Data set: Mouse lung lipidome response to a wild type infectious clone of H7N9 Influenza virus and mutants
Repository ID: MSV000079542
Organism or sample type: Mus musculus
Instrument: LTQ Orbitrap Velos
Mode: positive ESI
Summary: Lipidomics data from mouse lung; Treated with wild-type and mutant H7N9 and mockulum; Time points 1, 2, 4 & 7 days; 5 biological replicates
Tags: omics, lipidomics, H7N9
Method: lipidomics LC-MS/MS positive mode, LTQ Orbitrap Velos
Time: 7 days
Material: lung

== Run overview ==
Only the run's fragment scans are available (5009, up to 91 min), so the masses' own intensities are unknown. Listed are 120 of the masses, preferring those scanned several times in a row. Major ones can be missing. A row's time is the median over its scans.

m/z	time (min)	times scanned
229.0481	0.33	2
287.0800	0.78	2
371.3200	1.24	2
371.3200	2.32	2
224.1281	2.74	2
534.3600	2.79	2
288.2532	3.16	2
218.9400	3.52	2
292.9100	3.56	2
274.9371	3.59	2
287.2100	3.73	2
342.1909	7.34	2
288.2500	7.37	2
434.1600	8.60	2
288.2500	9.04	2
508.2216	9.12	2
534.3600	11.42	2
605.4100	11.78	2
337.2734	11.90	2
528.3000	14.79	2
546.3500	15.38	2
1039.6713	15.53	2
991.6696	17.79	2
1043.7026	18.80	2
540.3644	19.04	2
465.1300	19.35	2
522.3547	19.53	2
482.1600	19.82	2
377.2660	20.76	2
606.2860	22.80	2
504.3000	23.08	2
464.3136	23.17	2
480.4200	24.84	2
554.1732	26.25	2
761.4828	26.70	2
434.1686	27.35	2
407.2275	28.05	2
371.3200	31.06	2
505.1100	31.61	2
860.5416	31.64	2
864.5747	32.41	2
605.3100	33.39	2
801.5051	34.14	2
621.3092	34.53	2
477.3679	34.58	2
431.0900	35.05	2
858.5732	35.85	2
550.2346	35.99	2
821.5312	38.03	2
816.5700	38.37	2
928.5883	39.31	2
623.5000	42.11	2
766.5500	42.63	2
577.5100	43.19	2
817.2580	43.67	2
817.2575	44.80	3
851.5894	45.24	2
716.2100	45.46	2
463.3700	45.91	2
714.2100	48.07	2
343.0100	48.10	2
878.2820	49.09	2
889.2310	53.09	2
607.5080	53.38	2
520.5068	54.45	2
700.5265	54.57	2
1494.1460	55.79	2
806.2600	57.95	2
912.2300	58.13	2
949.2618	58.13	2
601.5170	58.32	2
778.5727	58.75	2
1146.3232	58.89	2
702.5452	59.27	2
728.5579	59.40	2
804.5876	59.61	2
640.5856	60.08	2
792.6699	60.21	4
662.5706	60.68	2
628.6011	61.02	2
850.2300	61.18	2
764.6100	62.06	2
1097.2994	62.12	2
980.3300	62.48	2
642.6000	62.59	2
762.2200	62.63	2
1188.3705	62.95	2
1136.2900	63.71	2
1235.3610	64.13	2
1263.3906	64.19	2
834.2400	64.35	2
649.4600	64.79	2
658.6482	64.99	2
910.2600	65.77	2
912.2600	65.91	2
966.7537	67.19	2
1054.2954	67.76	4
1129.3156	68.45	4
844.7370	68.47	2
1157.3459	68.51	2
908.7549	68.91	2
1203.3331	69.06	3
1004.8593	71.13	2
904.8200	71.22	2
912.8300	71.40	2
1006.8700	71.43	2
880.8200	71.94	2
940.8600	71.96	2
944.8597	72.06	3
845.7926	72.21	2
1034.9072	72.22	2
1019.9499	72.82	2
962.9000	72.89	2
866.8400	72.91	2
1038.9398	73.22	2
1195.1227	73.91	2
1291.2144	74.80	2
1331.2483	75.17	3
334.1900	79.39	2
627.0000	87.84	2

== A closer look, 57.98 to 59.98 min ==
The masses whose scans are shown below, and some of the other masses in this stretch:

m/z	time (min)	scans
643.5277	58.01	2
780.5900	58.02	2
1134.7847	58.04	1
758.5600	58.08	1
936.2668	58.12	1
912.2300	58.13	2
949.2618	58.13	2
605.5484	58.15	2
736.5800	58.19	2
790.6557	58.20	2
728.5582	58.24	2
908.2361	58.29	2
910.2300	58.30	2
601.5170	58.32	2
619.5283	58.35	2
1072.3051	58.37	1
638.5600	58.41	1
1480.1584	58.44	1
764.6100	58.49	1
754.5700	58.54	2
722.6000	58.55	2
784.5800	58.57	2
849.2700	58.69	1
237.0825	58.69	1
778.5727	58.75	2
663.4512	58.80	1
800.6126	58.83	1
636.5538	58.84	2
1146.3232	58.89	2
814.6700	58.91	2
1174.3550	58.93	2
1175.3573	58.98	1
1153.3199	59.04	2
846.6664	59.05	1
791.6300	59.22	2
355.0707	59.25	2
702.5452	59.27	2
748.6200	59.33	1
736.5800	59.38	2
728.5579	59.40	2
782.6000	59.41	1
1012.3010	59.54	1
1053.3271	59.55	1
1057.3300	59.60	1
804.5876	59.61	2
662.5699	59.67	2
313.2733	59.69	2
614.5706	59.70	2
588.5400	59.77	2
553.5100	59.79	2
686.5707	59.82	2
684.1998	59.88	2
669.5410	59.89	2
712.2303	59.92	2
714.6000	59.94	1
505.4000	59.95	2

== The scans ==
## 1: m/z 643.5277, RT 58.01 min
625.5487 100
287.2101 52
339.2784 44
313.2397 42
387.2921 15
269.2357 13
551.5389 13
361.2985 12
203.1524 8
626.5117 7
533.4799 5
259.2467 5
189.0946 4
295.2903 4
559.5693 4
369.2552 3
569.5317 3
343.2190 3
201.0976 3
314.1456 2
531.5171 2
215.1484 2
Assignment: Composition C41H71O5+; not identified further. A better scan would help confirm this. Some main peaks are unassigned, so the spectrum may be mixed.

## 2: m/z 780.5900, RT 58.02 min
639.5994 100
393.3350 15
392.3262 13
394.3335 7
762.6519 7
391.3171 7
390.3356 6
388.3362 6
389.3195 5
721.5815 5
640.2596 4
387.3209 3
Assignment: Best ion formula, uncertain: C45H83NO7P+. Confidence 0.73.
Fragment ions:
  390.3356 C25H44NO2+
  393.3350 C25H45O3+

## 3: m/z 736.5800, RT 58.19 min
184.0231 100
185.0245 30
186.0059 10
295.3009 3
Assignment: Tentatively the lipid PC O-32:0;O (C40H82NO8P, [M+H]+). A better scan would help confirm this. Confidence 0.77.
Fragment ions:
  184.0231 C7H6NO5+

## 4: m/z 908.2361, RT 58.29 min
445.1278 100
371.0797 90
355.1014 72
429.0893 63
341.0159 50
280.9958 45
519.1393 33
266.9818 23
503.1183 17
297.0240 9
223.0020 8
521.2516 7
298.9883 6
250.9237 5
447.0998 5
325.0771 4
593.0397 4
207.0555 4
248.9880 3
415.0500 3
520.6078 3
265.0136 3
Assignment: Reads as siloxane background ion. A better scan would help confirm this. Confidence 0.93.

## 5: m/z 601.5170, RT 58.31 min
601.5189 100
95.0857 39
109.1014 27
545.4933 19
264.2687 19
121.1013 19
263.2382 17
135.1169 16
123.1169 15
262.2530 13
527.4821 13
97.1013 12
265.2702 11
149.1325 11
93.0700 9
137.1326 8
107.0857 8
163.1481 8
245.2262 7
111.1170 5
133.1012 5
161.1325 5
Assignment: Ion C39H69O4+, likely [M+H-H2O]+ of C39H70O5; structure open. Confidence 0.83.
Fragment ions:
  93.0700 C7H9+
  95.0857 C7H11+
  97.1013 C7H13+
  107.0857 C8H11+
  109.1014 C8H13+
  111.1170 C8H15+
  121.1013 C9H13+
  123.1169 C9H15+
  133.1012 C10H13+
  135.1169 C10H15+
  137.1326 C10H17+
  149.1325 C11H17+
  161.1325 C12H17+
  163.1481 C12H19+
  245.2262 C18H29+
  527.4821 C36H63O2+
  545.4933 C36H65O3+
  601.5189 C39H69O4+ (precursor)

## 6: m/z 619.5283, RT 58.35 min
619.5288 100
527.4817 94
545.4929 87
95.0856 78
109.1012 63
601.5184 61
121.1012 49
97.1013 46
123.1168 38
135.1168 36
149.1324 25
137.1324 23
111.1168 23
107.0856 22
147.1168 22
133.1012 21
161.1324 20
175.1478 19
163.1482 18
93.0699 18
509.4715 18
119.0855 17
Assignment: Comes out with scan 5, and together they fit one molecule, C39H70O5, as [M+H-H2O]+ there and [M+H]+ here. The ion is then C39H71O5+.
Fragment ions:
  93.0699 C7H9+
  95.0856 C7H11+
  97.1013 C7H13+
  107.0856 C8H11+
  109.1012 C8H13+
  111.1168 C8H15+
  119.0855 C9H11+
  121.1012 C9H13+
  123.1168 C9H15+
  133.1012 C10H13+
  135.1168 C10H15+
  137.1324 C10H17+
  147.1168 C11H15+
  149.1324 C11H17+
  161.1324 C12H17+
  163.1482 C12H19+
  175.1478 C13H19+
  509.4715 C36H61O+
  527.4817 C36H63O2+
  545.4929 C36H65O3+
  601.5184 C39H69O4+
  619.5288 C39H71O5+ (precursor)

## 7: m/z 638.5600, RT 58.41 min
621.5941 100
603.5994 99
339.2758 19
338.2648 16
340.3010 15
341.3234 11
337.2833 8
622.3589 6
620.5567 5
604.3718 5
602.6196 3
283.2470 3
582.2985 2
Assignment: Reads as inorganic or metal-containing ion. Confidence 0.80.

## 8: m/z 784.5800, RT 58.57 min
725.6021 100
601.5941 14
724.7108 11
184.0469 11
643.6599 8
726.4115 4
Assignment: Best ion formula, uncertain: C44H83NO8P+. A better scan would help confirm this. Some main peaks are unassigned, so the spectrum may be mixed.

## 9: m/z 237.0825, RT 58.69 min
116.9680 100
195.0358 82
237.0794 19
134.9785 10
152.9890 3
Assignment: Reads as inorganic or metal-containing ion. Confidence 0.93.

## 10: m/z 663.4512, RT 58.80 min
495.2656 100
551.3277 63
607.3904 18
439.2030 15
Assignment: Likely Tris(2,4-di-tert-butylphenyl)phosphate, CC(C)(C)c1ccc(OP(=O)(Oc2ccc(C(C)(C)C)cc2C(C)(C)C)Oc2ccc(C(C)(C)C)cc2C(C)(C)C)c(C(C)(C)C)c1 (C42H63O4P, [M+H]+). Confidence 0.80.
Chance of each structure for C42H63O4P [M+H]+:
  Tris(2,4-di-tert-butylphenyl)phosphate, CC(C)(C)c1ccc(OP(=O)(Oc2ccc(C(C)(C)C)cc2C(C)(C)C)Oc2ccc(C(C)(C)C)cc2C(C)(C)C)c(C(C)(C)C)c1, p=80%
  tris(3,5-ditert-butylphenyl) phosphate, CC(C)(C)c1cc(OP(=O)(Oc2cc(C(C)(C)C)cc(C(C)(C)C)c2)Oc2cc(C(C)(C)C)cc(C(C)(C)C)c2)cc(C(C)(C)C)c1, p=4%
  not listed, p=16%
Fragment ions:
  439.2030 C26H32O4P+
  495.2656 C30H40O4P+
  551.3277 C34H48O4P+
  607.3904 C38H56O4P+

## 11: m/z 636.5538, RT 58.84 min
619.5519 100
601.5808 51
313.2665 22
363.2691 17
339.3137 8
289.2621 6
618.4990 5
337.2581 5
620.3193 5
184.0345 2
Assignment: Composition C39H74NO5+; not identified further. Confidence 0.96. Likely class: Glycerolipids. A better scan would help confirm this.
Fragment ions:
  619.5519 C39H73NO4+•

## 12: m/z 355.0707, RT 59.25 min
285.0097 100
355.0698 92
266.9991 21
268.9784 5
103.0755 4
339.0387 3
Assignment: Reads as siloxane background ion. Confidence 0.95.

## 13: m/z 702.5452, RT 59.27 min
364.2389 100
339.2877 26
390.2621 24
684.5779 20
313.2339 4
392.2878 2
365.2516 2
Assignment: Best ion formula, uncertain: C39H77NO7P+. A better scan would help confirm this. Confidence 0.57.

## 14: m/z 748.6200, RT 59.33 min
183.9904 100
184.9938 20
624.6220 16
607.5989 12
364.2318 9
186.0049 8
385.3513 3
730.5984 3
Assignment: Best ion formula, uncertain: C42H87NO7P+. A better scan would help confirm this.

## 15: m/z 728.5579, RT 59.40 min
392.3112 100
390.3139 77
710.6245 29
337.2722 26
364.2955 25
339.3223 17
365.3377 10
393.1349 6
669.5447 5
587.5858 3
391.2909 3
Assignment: Best ion formula, uncertain: C41H79NO7P+.

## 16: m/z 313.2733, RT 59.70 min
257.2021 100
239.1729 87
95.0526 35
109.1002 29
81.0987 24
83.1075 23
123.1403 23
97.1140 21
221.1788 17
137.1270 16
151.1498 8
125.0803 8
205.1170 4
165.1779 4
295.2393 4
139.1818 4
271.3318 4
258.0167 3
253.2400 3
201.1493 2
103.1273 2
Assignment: Composition C19H37O3+; not identified further. A better scan would help confirm this. Some main peaks are unassigned, so the spectrum may be mixed.

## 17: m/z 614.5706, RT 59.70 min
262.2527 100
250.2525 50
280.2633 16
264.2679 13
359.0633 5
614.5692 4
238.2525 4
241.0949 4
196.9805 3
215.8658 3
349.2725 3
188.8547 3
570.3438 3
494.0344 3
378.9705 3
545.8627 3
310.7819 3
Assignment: Likely the lipid Cer 37:0;O4 (C37H75NO5, [M+H]+). A better scan would help confirm this. Confidence 0.71.
Fragment ions:
  250.2525 C17H32N+
  262.2527 C18H32N+
  264.2679 C18H34N+
  280.2633 C18H34NO+
  614.5692 C37H76NO5+ (precursor)

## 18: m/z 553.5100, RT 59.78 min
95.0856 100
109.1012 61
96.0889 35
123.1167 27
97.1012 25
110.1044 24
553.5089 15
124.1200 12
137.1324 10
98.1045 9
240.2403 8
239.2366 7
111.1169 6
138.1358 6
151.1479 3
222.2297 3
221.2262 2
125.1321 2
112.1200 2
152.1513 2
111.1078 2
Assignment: Fragments with one fitting formula: 137.1324 C10H17+, 123.1167 C9H15+, 111.1169 C8H15+, 109.1012 C8H13+, 97.1012 C7H13+, 95.0856 C7H11+.

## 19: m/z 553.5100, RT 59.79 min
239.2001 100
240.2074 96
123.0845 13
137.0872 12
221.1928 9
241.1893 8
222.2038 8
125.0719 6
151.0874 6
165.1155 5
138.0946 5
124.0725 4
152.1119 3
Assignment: Candidate ion formulas, none certain: C35H70O2P+ 0.22.

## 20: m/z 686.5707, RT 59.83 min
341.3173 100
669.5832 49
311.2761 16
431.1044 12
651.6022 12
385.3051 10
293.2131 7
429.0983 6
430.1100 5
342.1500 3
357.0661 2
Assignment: Best ion formula, uncertain: C43H76NO5+. A better scan would help confirm this.

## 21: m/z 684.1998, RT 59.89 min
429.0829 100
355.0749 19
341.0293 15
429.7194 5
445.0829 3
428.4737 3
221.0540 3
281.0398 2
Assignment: Reads as siloxane background ion. A better scan would help confirm this. Confidence 0.93.

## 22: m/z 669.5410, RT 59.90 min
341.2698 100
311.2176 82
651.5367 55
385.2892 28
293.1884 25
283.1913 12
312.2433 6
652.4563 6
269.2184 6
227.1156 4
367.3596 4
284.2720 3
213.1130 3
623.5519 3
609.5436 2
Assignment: Best ion formula, uncertain: C43H73O5+.
Fragment ions:
  283.1913 C16H27O4+
  341.2698 C20H37O4+
  651.5367 C43H71O4+

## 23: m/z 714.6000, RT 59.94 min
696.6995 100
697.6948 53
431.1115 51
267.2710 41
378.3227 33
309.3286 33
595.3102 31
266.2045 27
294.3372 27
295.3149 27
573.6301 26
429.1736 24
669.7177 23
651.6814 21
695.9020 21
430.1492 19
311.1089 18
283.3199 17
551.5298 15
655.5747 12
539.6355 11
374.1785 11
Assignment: Best ion formula, uncertain: C43H81NNaO5+. Another ion of the same compound would help confirm this.

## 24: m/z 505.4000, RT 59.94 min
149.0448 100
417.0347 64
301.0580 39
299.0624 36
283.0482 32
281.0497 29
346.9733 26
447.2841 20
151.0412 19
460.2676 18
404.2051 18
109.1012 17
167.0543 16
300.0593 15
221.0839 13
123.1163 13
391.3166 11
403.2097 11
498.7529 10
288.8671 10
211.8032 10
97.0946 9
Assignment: Fragments with one fitting formula: 123.1163 C9H15+, 109.1012 C8H13+.

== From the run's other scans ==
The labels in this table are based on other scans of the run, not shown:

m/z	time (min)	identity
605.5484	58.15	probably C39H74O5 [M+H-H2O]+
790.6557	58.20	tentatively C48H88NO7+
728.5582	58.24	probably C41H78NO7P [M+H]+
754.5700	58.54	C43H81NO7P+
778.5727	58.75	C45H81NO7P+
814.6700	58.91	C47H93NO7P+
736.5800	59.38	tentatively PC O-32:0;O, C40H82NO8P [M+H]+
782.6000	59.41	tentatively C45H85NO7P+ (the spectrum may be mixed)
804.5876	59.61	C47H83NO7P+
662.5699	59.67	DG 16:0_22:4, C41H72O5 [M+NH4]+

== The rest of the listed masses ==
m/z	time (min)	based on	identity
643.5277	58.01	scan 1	probably C41H71O5+ (the spectrum may be mixed)
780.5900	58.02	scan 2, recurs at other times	tentatively C45H83NO7P+ (perhaps background, or a peak's tail)
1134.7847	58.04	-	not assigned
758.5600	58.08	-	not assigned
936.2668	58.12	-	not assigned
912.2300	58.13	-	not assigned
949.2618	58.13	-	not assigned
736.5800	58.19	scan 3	tentatively PC O-32:0;O, C40H82NO8P [M+H]+
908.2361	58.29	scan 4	probably a siloxane background ion
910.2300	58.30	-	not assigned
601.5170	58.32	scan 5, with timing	probably [M+H-H2O]+ of the molecule that gives 619.5283 (C39H70O5)
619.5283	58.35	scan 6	probably C39H70O5 [M+H]+
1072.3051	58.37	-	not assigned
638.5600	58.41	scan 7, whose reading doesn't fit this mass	not assigned
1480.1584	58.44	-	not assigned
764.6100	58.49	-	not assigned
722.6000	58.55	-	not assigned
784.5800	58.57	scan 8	tentatively C44H83NO8P+ (the spectrum may be mixed)
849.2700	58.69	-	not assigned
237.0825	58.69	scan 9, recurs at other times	probably an inorganic or metal-containing ion (perhaps background, or a peak's tail)
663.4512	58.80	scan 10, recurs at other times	likely Tris(2,4-di-tert-butylphenyl)phosphate, C42H63O4P [M+H]+, usually a lab contaminant (perhaps background, or a peak's tail)
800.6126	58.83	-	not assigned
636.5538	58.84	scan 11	probably C39H74NO5+
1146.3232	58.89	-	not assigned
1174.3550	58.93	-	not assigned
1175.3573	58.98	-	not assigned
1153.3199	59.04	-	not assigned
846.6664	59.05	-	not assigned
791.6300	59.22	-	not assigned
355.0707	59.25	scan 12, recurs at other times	probably a siloxane background ion (perhaps background, or a peak's tail)
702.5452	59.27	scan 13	tentatively C39H77NO7P+
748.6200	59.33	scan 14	tentatively C42H87NO7P+
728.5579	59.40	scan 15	tentatively C41H79NO7P+
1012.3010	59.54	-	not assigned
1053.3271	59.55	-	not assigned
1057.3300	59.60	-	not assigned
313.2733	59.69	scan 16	probably C19H37O3+ (the spectrum may be mixed)
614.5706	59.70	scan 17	likely Cer 37:0;O4, C37H75NO5 [M+H]+
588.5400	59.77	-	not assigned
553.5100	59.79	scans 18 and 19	not assigned
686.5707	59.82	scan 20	tentatively C43H76NO5+
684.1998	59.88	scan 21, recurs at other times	probably a siloxane background ion (perhaps background, or a peak's tail)
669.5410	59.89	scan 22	tentatively C43H73O5+
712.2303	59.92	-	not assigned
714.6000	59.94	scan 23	tentatively C43H81NNaO5+
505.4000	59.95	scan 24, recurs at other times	not assigned (perhaps background, or a peak's tail)

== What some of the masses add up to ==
- At 58.35 min, 2 masses probably come from one molecule, C39H70O5: 619.5283 [M+H]+ and 601.5170 [M+H-H2O]+.